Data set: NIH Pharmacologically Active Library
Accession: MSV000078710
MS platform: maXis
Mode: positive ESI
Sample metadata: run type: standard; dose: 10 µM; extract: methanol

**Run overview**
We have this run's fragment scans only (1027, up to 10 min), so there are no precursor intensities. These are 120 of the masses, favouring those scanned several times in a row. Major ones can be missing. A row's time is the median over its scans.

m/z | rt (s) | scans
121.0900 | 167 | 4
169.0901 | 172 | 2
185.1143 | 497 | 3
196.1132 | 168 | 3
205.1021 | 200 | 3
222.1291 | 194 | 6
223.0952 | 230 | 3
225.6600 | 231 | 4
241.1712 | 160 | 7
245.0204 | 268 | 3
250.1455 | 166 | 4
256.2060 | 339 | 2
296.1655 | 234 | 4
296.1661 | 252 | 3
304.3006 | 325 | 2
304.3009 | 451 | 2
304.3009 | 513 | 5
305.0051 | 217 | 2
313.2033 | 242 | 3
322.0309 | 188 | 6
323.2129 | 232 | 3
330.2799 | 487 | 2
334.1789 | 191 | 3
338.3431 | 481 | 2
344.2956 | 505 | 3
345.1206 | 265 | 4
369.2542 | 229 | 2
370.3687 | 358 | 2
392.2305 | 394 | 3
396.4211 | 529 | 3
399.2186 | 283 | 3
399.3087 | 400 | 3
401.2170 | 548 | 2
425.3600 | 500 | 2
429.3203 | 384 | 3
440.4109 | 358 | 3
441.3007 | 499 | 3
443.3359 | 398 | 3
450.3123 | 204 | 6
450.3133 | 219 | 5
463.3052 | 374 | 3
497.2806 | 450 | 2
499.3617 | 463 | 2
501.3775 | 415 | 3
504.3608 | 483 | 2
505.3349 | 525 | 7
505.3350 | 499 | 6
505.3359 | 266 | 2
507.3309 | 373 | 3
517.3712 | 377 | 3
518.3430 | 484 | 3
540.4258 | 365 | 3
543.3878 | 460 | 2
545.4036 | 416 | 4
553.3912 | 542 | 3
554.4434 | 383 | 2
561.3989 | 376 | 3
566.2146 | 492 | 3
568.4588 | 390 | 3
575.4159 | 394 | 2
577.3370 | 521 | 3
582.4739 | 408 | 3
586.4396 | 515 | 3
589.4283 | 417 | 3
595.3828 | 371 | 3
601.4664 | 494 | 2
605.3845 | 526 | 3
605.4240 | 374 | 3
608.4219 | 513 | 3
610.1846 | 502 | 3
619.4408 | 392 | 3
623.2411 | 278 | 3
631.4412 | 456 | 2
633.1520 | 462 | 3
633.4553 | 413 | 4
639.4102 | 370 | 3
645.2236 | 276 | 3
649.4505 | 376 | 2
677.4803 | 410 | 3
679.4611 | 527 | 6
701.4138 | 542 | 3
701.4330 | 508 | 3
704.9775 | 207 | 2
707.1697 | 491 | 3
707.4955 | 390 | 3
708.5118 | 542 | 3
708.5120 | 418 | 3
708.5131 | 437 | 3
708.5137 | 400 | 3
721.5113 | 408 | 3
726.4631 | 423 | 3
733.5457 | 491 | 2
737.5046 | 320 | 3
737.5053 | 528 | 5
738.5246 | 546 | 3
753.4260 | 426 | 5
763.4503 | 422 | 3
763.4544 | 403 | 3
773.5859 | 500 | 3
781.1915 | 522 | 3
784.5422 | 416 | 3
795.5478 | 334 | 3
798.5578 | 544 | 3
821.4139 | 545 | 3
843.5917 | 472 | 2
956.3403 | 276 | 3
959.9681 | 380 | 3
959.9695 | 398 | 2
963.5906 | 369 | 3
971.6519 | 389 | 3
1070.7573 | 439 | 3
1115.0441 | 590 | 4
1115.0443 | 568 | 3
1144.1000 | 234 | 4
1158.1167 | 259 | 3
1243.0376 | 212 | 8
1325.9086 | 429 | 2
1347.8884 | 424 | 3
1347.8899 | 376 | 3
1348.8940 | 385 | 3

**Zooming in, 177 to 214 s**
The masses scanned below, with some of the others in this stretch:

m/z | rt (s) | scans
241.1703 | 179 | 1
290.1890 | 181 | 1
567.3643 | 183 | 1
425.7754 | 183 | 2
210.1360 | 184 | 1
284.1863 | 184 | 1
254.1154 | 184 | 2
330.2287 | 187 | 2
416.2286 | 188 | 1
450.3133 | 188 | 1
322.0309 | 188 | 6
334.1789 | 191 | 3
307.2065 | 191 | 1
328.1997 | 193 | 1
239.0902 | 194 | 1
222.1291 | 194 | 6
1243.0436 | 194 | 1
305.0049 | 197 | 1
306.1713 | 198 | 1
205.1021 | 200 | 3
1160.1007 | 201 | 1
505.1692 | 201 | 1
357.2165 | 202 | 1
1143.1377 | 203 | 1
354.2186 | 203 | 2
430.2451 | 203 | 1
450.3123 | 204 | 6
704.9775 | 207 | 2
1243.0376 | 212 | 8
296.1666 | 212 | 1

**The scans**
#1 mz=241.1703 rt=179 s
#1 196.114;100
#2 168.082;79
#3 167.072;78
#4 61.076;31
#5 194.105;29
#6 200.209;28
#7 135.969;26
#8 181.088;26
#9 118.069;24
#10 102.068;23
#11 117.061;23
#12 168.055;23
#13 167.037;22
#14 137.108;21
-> Ion formula C16H21N2+; adduct and structure open.

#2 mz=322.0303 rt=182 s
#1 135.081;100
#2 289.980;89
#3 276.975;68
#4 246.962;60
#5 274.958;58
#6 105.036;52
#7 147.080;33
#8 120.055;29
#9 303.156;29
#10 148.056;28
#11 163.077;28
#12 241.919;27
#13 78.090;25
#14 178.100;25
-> Ion formula probably C12H13BrN5O+. This scan alone may not settle the call.

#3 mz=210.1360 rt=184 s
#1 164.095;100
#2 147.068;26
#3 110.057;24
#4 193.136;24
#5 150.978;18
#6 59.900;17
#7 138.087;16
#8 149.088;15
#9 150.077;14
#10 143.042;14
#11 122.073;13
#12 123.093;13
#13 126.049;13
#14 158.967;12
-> Ion formula C9H16N5O+; adduct and structure open.

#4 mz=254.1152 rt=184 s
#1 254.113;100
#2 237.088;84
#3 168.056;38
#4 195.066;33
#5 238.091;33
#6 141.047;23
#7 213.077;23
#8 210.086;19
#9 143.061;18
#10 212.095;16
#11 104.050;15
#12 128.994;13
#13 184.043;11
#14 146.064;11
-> Tentatively Triamterene, Nc1nc(N)c2nc(-c3ccccc3)c(N)nc2n1 (C12H11N7, [M+H]+). Class: Pteridines and derivatives.
Fragment ions: 254.113: C12H12N7+ (precursor) | 237.088: C12H9N6+ (loss of NH3) | 195.066: C11H7N4+ (loss of CH5N3) | 168.056: C10H6N3+ (loss of C2H6N4) | 143.061: C9H7N2+ | 104.050: C7H6N+
Ranked candidates for C12H11N7 [M+H]+: Triamterene, Nc1nc(N)c2nc(-c3ccccc3)c(N)nc2n1 (0.58) | ampyrimine, Nc1nc(N)c2c(-c3ccccc3)nc(N)nc2n1 (0.05) | 7-phenylpteridine-2,4,6-triamine, Nc1nc(N)c2nc(N)c(-c3ccccc3)nc2n1 (0.03) | none of these (0.34)

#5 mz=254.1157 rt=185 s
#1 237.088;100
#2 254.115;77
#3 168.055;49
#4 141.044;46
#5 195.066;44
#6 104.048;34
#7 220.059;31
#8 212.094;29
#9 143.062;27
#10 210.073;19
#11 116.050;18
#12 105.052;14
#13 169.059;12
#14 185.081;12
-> Likely formula C12H11N7 ([M+H]+, ion C12H12N7+).
Fragment ions: 254.115: C12H12N7+ (precursor) | 237.088: C12H9N6+ (loss of NH3) | 212.094: C11H10N5+ (loss of CH2N2) | 195.066: C11H7N4+ (loss of CH5N3) | 185.081: C10H9N4+ (loss of C2H3N3) | 168.055: C10H6N3+ (loss of C2H6N4) | 143.062: C9H7N2+ | 141.044: C9H5N2+ | 116.050: C8H6N+ | 104.048: C7H6N+
Ranked candidates for C12H11N7 [M+H]+: Triamterene, Nc1nc(N)c2nc(-c3ccccc3)c(N)nc2n1 (0.24) | none of these (0.76)

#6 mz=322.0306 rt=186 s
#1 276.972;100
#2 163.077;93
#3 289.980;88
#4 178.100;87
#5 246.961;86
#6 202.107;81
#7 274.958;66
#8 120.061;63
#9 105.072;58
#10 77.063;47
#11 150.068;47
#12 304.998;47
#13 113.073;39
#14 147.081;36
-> Ion formula C12H13BrN5O+; adduct and structure open. This scan alone may not settle the call. Much of the strong signal is not assigned to this ion.

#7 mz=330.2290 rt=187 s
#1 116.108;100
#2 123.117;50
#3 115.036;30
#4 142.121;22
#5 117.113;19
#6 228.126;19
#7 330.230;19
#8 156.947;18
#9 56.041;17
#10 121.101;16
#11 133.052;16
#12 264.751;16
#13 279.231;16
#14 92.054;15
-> Likely formula C17H31NO5 ([M+H]+, ion C17H32NO5+). This scan alone may not settle the call.
Fragment ions: 330.230: C17H32NO5+ (precursor) | 142.121: C8H16NO+ | 123.117: C9H15+ | 121.101: C9H13+ | 116.108: C6H14NO+

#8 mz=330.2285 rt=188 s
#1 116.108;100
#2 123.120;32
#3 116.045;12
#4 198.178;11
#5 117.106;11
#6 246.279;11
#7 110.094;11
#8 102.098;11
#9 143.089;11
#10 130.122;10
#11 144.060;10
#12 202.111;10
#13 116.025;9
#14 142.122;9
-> Likely formula C17H31NO5 ([M+H]+, ion C17H32NO5+). This scan alone may not settle the call.
Fragment ions: 142.122: C8H16NO+ | 130.122: C7H16NO+ | 116.108: C6H14NO+

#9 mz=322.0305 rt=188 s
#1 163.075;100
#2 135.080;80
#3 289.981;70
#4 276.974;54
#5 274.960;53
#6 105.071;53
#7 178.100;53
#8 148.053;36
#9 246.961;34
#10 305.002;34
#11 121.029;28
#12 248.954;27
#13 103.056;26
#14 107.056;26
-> Ion formula C12H13BrN5O+; adduct and structure open. This scan alone may not settle the call. Much of the strong signal is not assigned to this ion.

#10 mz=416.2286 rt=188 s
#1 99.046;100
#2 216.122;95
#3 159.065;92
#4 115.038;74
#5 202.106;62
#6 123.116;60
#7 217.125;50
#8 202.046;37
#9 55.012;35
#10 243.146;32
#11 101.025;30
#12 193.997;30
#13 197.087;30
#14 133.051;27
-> Likely formula C20H33NO8 ([M+H]+, ion C20H34NO8+). This scan alone may not settle the call.
Fragment ions: 216.122: C10H18NO4+ | 202.106: C9H16NO4+ | 159.065: C7H11O4+ | 123.116: C9H15+ | 115.038: C5H7O3+
Ranked candidates for C20H33NO8 [M+H]+: COC(=O)CCC(=O)OCCN1C(C)(C)CC(OC(=O)CCC(=O)O)CC1(C)C (in silico) (0.14) | none of these (0.86)

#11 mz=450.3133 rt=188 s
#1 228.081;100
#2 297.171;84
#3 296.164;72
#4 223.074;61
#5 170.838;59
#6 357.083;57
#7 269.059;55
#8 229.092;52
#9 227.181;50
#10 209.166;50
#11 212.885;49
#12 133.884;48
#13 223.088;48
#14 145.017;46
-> Ion formula probably C28H40N3O2+. This scan alone may not settle the call. Much of the strong signal is not assigned to this ion.

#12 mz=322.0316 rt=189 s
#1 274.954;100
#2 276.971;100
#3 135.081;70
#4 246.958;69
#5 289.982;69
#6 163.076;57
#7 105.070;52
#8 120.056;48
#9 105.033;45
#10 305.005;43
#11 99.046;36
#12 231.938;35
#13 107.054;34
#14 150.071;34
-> Ion formula probably C12H13BrN5O+. This scan alone may not settle the call.
Fragment ions: 305.005: C12H10BrN4O+ (loss of NH3) | 276.971: C10H6BrN4O+ (loss of C2H7N) | 246.958: C9H4BrN4+ (loss of C3H9NO) | 135.081: C9H11O+ | 120.056: C6H6N3+ | 105.070: C8H9+ | 105.033: C7H5O+

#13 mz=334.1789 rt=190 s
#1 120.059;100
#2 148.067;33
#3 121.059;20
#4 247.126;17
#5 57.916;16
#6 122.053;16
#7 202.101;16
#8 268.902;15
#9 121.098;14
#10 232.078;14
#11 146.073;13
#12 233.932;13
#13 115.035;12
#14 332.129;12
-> Ion formula C20H25NNaO2+; adduct and structure open. This ion alone may not settle the call. Much of the strong signal is not assigned to this ion.

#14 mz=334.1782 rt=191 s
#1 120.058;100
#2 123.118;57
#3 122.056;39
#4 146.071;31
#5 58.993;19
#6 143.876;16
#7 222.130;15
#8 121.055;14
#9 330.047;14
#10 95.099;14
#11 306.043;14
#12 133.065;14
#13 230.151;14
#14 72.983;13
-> Tentatively Adiphenine, CCN(CC)CCOC(=O)C(c1ccccc1)c1ccccc1 (C20H25NO2, [M+Na]+). Class: Benzene and substituted derivatives. This ion alone may not settle the call.
Fragment ions: 133.065: C9H9O+ | 123.118: C9H15+ | 122.056: C5H9NNaO+

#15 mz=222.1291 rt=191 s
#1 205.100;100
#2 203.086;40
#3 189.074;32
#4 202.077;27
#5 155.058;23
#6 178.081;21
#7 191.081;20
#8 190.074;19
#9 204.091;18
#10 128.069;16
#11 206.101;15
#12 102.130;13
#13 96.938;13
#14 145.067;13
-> Ion formula C16H16N+; adduct and structure open. This scan alone may not settle the call. Much of the strong signal is not assigned to this ion.

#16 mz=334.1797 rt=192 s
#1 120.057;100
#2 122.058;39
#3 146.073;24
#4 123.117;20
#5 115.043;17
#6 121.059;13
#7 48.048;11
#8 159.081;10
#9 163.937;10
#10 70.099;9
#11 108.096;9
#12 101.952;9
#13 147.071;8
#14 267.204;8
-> Likely formula C20H25NO2 ([M+Na]+, ion C20H25NNaO2+). This ion alone may not settle the call.
Fragment ions: 159.081: C11H11O+ | 123.117: C9H15+

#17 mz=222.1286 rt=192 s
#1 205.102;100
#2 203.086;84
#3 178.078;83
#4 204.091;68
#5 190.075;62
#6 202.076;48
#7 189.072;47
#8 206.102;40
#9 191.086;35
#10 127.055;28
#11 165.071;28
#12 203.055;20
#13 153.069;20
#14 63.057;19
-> Ion formula C16H16N+; adduct and structure open. Much of the strong signal is not assigned to this ion.

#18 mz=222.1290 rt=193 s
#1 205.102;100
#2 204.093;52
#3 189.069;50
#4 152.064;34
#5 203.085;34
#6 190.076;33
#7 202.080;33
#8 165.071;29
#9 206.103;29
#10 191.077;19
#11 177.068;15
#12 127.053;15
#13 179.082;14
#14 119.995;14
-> Ion formula C16H16N+; adduct and structure open. This scan alone may not settle the call. Much of the strong signal is not assigned to this ion.

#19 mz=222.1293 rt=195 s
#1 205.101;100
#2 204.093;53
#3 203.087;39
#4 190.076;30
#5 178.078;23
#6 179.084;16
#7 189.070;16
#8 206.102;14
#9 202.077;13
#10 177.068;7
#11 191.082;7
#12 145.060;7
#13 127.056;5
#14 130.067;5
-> Ion formula C16H16N+; adduct and structure open. This scan alone may not settle the call.
Fragment ions: 205.101: C16H13+ (loss of NH3) | 179.084: C14H11+ (loss of C2H5N) | 177.068: C14H9+ (loss of C2H7N)

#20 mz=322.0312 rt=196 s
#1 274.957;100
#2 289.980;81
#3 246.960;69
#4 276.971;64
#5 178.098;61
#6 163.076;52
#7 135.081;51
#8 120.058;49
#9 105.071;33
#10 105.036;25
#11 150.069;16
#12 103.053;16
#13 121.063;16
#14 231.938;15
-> Ion formula C12H13BrN5O+; adduct and structure open.
Fragment ions: 276.971: C10H6BrN4O+ (loss of C2H7N) | 246.960: C9H4BrN4+ (loss of C3H9NO) | 178.098: C9H12N3O+ | 135.081: C9H11O+ | 105.071: C8H9+ | 103.053: C8H7+

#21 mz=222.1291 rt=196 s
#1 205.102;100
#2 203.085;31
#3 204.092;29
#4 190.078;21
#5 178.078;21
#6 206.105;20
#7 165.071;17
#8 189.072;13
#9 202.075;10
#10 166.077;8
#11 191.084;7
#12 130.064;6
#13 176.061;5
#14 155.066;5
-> Ion formula C16H16N+; adduct and structure open. This scan alone may not settle the call.
Fragment ions: 205.102: C16H13+ (loss of NH3) | 165.071: C13H9+ (loss of C3H7N) | 130.064: C9H8N+ (loss of C7H8)

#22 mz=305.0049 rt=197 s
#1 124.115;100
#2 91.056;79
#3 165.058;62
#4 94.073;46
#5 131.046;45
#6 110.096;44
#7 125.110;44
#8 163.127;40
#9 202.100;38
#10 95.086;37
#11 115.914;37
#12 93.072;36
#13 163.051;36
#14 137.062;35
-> Ion formula C12H10BrN4O+; adduct and structure open. This ion alone may not settle the call. Much of the strong signal is not assigned to this ion.

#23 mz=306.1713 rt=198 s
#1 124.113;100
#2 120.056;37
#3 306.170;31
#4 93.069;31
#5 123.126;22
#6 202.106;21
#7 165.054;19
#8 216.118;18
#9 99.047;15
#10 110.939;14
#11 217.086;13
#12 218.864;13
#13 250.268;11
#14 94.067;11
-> Likely formula C17H23NO4 ([M+H]+, ion C17H24NO4+).
Fragment ions: 306.170: C17H24NO4+ (precursor) | 217.086: C13H13O3+ (loss of C4H11NO) | 202.106: C9H16NO4+ | 165.054: C9H9O3+ | 124.113: C8H14N+ | 93.069: C7H9+
Ranked candidates for C17H23NO4 [M+H]+: COc1cc(OC)cc(C(=O)OC2CC3CCC(C2)N3C)c1 (0.14) | Convolvamine, COc1ccc(C(=O)OC2CC3CCC(C2)N3C)cc1OC (0.13) | none of these (0.73)

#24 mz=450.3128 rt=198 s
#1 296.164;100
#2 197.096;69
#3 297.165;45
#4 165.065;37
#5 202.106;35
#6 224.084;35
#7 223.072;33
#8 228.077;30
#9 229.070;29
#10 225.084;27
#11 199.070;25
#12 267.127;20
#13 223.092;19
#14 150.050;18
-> Tentatively Snc 80, C=CCN1CC(C)N(C(c2ccc(C(=O)N(CC)CC)cc2)c2cccc(OC)c2)CC1C (C28H39N3O2, [M+H]+).
Fragment ions: 296.164: C19H22NO2+ | 228.077: C12H10N3O2+ | 224.084: C13H10N3O+ | 197.096: C14H13O+ | 165.065: C8H9N2O2+
Ranked candidates for C28H39N3O2 [M+H]+: Snc 80, C=CCN1CC(C)N(C(c2ccc(C(=O)N(CC)CC)cc2)c2cccc(OC)c2)CC1C (0.58) | C=CCN1CC(C)N(C(c2cccc(OC)c2)c2cccc(C(=O)N(CC)CC)c2)CC1C (0.04) | none of these (0.38)

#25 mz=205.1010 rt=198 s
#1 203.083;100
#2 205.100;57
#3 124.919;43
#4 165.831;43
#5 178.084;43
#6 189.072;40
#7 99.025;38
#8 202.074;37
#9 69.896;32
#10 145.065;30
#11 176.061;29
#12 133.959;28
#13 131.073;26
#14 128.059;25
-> Ion formula probably C16H13+. Much of the strong signal is not assigned to this ion.

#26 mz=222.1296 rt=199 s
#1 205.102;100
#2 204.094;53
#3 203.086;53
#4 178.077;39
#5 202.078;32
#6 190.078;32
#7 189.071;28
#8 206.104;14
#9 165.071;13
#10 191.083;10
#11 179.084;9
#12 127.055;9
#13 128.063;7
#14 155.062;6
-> Ion formula probably C16H16N+. This scan alone may not settle the call.
Fragment ions: 205.102: C16H13+ (loss of NH3) | 179.084: C14H11+ (loss of C2H5N) | 165.071: C13H9+ (loss of C3H7N) | 127.055: C10H7+ (loss of C6H9N)

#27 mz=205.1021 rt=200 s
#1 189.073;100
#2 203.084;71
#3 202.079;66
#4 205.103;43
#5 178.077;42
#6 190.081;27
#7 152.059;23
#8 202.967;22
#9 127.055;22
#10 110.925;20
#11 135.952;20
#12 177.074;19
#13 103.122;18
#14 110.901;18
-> Ion formula probably C16H13+. This scan alone may not settle the call. Much of the strong signal is not assigned to this ion.

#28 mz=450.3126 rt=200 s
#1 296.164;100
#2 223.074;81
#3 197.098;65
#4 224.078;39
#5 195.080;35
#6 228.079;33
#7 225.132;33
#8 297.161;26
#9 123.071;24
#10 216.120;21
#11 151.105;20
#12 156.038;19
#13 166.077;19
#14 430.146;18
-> Tentatively Snc 80, C=CCN1CC(C)N(C(c2ccc(C(=O)N(CC)CC)cc2)c2cccc(OC)c2)CC1C (C28H39N3O2, [M+H]+). Class: Benzene and substituted derivatives.
Fragment ions: 297.161: C18H21N2O2+ | 296.164: C19H22NO2+ | 223.074: C15H11O2+ | 195.080: C14H11O+
Ranked candidates for C28H39N3O2 [M+H]+: Snc 80, C=CCN1CC(C)N(C(c2ccc(C(=O)N(CC)CC)cc2)c2cccc(OC)c2)CC1C (0.58) | C=CCN1CC(C)N(C(c2ccc(C(=O)N(CC)CC)cc2)c2cccc(CO)c2)CC1C (0.05) | none of these (0.37)

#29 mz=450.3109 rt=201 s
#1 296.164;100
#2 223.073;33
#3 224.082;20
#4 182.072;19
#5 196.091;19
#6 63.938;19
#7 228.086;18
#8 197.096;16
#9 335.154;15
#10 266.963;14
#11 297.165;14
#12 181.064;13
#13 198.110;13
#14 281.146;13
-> Tentatively Snc 80, C=CCN1CC(C)N(C(c2ccc(C(=O)N(CC)CC)cc2)c2cccc(OC)c2)CC1C (C28H39N3O2, [M+H]+). Class: Benzene and substituted derivatives.
Fragment ions: 296.164: C19H22NO2+ | 224.082: C13H10N3O+ | 197.096: C14H13O+ | 181.064: C13H9O+
Ranked candidates for C28H39N3O2 [M+H]+: Snc 80, C=CCN1CC(C)N(C(c2ccc(C(=O)N(CC)CC)cc2)c2cccc(OC)c2)CC1C (0.58) | C=CCN1CC(C)N(C(c2cccc(OC)c2)c2cccc(C(=O)N(CC)CC)c2)CC1C (0.04) | none of these (0.38)

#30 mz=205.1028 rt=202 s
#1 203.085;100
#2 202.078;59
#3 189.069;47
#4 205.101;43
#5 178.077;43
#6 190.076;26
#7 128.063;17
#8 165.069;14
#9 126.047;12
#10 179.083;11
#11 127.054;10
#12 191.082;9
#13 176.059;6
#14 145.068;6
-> Ion formula probably C16H13+.

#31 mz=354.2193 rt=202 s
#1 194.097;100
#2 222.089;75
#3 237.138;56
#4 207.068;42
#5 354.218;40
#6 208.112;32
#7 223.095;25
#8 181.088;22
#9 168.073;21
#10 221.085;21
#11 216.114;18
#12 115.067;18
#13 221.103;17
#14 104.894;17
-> Tentatively methysergide, CCC(CO)NC(=O)C1C=C2c3cccc4c3c(cn4C)CC2N(C)C1 (C21H27N3O2, [M+H]+).
Fragment ions: 354.218: C21H28N3O2+ (precursor) | 237.138: C16H17N2+ | 222.089: C15H12NO+ | 208.112: C15H14N+ | 194.097: C14H12N+
Ranked candidates for C21H27N3O2 [M+H]+: methysergide, CCC(CO)NC(=O)C1C=C2c3cccc4c3c(cn4C)CC2N(C)C1 (0.58) | CN1CC(C(=O)NCCCCO)C=C2c3cccc4c3c(cn4C)CC21 (0.11) | CCC(CO)NC(=O)C1C=C2c3cccc4[nH]c(C)c(c34)CC2N(C)C1 (0.11) | none of these (0.20)

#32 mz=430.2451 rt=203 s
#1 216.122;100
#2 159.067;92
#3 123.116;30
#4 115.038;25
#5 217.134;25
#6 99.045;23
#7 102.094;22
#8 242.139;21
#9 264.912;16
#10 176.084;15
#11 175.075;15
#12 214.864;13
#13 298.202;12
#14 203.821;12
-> [M+H]+ of C21H35NO8, probably COC(=O)CCC(=O)OCCN1C(C)(C)CC(OC(=O)CCC(=O)OC)CC1(C)C. This scan alone may not settle the call.
Fragment ions: 298.202: C16H28NO4+ | 242.139: C12H20NO4+ | 216.122: C10H18NO4+ | 175.075: C11H11O2+ | 123.116: C9H15+ | 115.038: C5H7O3+ | 99.045: C5H7O2+
Ranked candidates for C21H35NO8 [M+H]+: COC(=O)CCC(=O)OCCN1C(C)(C)CC(OC(=O)CCC(=O)OC)CC1(C)C (0.72) | none of these (0.28)

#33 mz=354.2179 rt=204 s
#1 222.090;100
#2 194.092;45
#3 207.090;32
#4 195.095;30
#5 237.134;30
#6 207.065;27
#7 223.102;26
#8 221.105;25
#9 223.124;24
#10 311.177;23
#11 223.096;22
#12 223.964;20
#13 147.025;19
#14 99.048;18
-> Tentatively methysergide, CCC(CO)NC(=O)C1C=C2c3cccc4c3c(cn4C)CC2N(C)C1 (C21H27N3O2, [M+H]+).
Fragment ions: 311.177: C19H23N2O2+ (loss of C2H5N) | 223.124: C15H15N2+ | 222.090: C15H12NO+ | 221.105: C15H13N2+ | 207.090: C14H11N2+ | 194.092: C9H12N3O2+
Ranked candidates for C21H27N3O2 [M+H]+: methysergide, CCC(CO)NC(=O)C1C=C2c3cccc4c3c(cn4C)CC2N(C)C1 (0.58) | CCC(CO)NC(=O)C1C=C2c3cccc4[nH]c(C)c(c34)CC2N(C)C1 (0.12) | CN1CC(C(=O)NCCCCO)C=C2c3cccc4c3c(cn4C)CC21 (0.03) | none of these (0.27)

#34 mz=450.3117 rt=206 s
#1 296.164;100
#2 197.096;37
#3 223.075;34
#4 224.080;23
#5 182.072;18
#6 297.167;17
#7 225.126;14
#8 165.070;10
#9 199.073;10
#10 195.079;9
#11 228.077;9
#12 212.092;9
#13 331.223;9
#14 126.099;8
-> Tentatively Snc 80, C=CCN1CC(C)N(C(c2ccc(C(=O)N(CC)CC)cc2)c2cccc(OC)c2)CC1C (C28H39N3O2, [M+H]+). Class: Benzene and substituted derivatives.
Fragment ions: 296.164: C19H22NO2+ | 225.126: C16H17O+ | 224.080: C13H10N3O+ | 223.075: C15H11O2+ | 197.096: C14H13O+ | 195.079: C14H11O+ | 182.072: C11H8N3+ | 165.070: C13H9+
Ranked candidates for C28H39N3O2 [M+H]+: Snc 80, C=CCN1CC(C)N(C(c2ccc(C(=O)N(CC)CC)cc2)c2cccc(OC)c2)CC1C (0.58) | C=CCN1CC(C)N(C(c2ccc(C(=O)N(CC)CC)cc2)c2cccc(CO)c2)CC1C (0.04) | C=CCN1CC(C)N(C(c2cccc(OC)c2)c2cccc(C(=O)N(CC)CC)c2)CC1C (0.03) | none of these (0.35)

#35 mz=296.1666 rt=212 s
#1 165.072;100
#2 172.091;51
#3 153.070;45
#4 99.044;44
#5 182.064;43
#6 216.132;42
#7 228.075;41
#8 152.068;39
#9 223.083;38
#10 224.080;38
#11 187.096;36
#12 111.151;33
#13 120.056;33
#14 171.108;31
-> Ion formula C19H22NO2+; adduct and structure open. Possibly formed in the source. Much of the strong signal is not assigned to this ion.

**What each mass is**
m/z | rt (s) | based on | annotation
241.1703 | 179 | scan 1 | probably C16H21N2+
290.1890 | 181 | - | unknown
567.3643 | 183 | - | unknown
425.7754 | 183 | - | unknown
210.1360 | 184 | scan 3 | probably C9H16N5O+
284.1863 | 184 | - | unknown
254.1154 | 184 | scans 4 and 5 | tentatively Triamterene, C12H11N7 [M+H]+
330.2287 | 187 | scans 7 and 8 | probably C17H31NO5 [M+H]+
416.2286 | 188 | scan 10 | probably C20H33NO8 [M+H]+
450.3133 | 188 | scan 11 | tentatively C28H40N3O2+ (the spectrum may be mixed)
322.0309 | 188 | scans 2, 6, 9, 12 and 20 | tentatively C12H13BrN5O+
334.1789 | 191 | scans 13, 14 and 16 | tentatively Adiphenine, C20H25NO2 [M+Na]+
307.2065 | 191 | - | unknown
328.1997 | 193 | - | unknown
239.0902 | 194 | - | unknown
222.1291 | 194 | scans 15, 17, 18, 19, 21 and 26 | probably C16H16N+ (the spectrum may be mixed)
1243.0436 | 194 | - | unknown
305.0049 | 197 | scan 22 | probably C12H10BrN4O+ (the spectrum may be mixed)
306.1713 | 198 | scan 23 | probably C17H23NO4 [M+H]+
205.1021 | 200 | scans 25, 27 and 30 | tentatively C16H13+ (the spectrum may be mixed)
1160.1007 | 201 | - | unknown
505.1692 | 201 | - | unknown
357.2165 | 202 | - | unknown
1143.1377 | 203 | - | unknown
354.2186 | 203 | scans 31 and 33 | tentatively methysergide, C21H27N3O2 [M+H]+
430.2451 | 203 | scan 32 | likely COC(=O)CCC(=O)OCCN1C(C)(C)CC(OC(=O)CCC(=O)OC)CC1(C)C, C21H35NO8 [M+H]+, usually a lab contaminant
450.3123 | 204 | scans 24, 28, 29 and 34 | tentatively Snc 80, C28H39N3O2 [M+H]+
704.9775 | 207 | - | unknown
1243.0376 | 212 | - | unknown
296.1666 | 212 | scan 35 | probably C19H22NO2+ (the spectrum may be mixed)